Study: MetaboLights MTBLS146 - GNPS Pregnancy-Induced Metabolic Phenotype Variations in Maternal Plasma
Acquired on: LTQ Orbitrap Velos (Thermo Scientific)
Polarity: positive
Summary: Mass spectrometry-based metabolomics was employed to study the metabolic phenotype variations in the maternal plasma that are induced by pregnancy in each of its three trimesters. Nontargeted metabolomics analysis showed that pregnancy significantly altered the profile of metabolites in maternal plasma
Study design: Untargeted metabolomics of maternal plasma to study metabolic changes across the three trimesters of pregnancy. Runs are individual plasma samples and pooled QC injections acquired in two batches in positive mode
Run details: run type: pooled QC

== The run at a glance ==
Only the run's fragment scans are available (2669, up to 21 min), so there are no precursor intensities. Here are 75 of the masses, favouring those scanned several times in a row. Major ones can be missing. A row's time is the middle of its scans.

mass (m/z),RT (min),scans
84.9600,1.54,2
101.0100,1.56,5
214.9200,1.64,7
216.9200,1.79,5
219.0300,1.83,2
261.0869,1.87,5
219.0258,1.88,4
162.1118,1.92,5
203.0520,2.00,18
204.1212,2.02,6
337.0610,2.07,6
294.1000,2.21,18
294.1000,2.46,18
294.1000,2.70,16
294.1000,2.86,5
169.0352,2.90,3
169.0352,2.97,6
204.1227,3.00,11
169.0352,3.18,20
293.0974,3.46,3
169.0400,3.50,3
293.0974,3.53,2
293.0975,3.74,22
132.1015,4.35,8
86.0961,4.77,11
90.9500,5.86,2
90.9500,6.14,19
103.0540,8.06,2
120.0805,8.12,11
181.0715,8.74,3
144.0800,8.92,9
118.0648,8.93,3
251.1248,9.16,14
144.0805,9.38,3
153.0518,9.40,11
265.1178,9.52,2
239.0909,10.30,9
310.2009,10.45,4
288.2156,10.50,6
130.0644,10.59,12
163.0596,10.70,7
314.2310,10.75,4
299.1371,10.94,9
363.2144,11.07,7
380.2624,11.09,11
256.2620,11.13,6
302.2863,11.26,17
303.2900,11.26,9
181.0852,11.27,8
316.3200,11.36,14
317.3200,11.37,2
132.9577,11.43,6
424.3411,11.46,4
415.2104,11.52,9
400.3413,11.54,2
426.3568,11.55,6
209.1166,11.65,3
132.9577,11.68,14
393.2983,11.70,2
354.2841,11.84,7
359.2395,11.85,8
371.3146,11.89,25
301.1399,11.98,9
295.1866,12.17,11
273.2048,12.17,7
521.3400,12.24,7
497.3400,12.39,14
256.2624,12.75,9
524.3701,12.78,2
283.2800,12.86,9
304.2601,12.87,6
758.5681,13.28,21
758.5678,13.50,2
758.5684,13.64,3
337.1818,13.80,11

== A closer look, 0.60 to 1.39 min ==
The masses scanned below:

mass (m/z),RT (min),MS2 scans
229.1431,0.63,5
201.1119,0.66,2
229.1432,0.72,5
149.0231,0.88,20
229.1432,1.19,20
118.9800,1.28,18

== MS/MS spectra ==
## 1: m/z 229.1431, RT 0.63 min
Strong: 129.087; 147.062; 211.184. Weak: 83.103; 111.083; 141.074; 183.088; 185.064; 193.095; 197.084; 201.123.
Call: Ion formula C12H21O4+; adduct and structure open. This scan alone may not settle the call. Much of the strong signal is not assigned to this ion.

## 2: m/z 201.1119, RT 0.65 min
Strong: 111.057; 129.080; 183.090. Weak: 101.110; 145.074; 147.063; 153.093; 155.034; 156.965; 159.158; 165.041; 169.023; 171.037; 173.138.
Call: Best ion formula, uncertain: C10H17O4+. This scan alone may not settle the call. Much of the strong signal is not assigned to this ion.

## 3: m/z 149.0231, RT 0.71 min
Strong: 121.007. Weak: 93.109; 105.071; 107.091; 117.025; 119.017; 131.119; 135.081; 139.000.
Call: Best ion formula, uncertain: C8H5O3+. This scan alone may not settle the call. Much of the strong signal is not assigned to this ion.

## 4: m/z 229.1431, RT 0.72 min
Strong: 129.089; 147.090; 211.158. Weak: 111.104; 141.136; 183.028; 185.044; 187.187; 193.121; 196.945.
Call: Best ion formula, uncertain: C12H21O4+. This scan alone may not settle the call. Much of the strong signal is not assigned to this ion.

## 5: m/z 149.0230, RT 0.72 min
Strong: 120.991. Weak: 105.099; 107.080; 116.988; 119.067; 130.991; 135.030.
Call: Best ion formula, uncertain: C8H5O3+. This scan alone may not settle the call. (p = 0.64)

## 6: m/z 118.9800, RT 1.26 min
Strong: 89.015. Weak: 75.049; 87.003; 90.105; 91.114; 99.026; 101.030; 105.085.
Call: Reads as inorganic or metal-containing ion. This scan alone may not settle the call. (p = 0.78)

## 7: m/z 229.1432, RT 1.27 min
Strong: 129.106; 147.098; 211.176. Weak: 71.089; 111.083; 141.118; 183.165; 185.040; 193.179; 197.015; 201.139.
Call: Best ion formula, uncertain: C12H21O4+. This scan alone may not settle the call. Much of the strong signal is not assigned to this ion.

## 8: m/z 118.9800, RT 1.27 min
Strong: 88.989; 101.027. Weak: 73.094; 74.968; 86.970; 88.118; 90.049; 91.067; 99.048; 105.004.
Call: Reads as inorganic or metal-containing ion. This scan alone may not settle the call. (p = 0.78)

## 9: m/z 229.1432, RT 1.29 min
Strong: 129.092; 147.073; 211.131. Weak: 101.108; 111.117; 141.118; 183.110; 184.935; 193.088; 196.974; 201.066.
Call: Likely formula C12H20O4 ([M+H]+, ion C12H21O4+). This scan alone may not settle the call. (p = 0.71).
Peak assignments:
211.131 = C12H19O3+ loss of H2O
129.092 = C7H13O2+ loss of C5H8O2
111.117 = C8H15+ loss of C4H6O4

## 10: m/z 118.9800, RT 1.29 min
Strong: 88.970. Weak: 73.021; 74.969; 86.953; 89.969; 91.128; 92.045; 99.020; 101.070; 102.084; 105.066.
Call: Reads as inorganic or metal-containing ion. This scan alone may not settle the call. (p = 0.78)

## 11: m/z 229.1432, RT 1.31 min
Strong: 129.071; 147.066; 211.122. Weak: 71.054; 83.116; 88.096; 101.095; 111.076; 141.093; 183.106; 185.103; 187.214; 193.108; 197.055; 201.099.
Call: Best ion formula, uncertain: C12H21O4+. This scan alone may not settle the call. Much of the strong signal is not assigned to this ion.

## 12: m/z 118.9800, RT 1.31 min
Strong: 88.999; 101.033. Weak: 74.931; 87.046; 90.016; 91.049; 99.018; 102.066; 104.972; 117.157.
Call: Reads as inorganic or metal-containing ion. This scan alone may not settle the call. (p = 0.78)

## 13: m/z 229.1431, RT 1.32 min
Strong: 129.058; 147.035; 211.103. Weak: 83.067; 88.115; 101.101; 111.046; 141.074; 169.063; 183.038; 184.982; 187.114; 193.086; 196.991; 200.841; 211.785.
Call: Best ion formula, uncertain: C12H21O4+. This scan alone may not settle the call. Much of the strong signal is not assigned to this ion.

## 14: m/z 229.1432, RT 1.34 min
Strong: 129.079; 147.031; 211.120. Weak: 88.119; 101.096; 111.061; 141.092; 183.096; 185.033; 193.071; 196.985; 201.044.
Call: Ion formula C12H21O4+; adduct and structure open. This scan alone may not settle the call. Much of the strong signal is not assigned to this ion.

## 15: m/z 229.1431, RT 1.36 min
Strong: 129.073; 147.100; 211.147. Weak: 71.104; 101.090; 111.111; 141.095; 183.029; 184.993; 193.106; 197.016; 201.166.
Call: Best ion formula, uncertain: C12H21O4+. This scan alone may not settle the call. Much of the strong signal is not assigned to this ion.

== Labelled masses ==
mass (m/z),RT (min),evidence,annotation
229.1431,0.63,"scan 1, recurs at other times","probably C12H21O4+ (the spectrum may be mixed) (perhaps background, or a peak's tail)"
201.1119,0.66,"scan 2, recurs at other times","tentatively C10H17O4+ (the spectrum may be mixed) (perhaps background, or a peak's tail)"
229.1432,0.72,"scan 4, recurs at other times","tentatively C12H21O4+ (the spectrum may be mixed) (perhaps background, or a peak's tail)"
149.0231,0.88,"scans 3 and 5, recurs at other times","tentatively C8H5O3+ (the spectrum may be mixed) (perhaps background, or a peak's tail)"
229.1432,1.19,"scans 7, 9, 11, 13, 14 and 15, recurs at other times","probably C12H20O4 [M+H]+ (perhaps background, or a peak's tail)"
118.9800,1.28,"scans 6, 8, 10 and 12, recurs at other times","probably an inorganic or metal-containing ion (perhaps background, or a peak's tail)"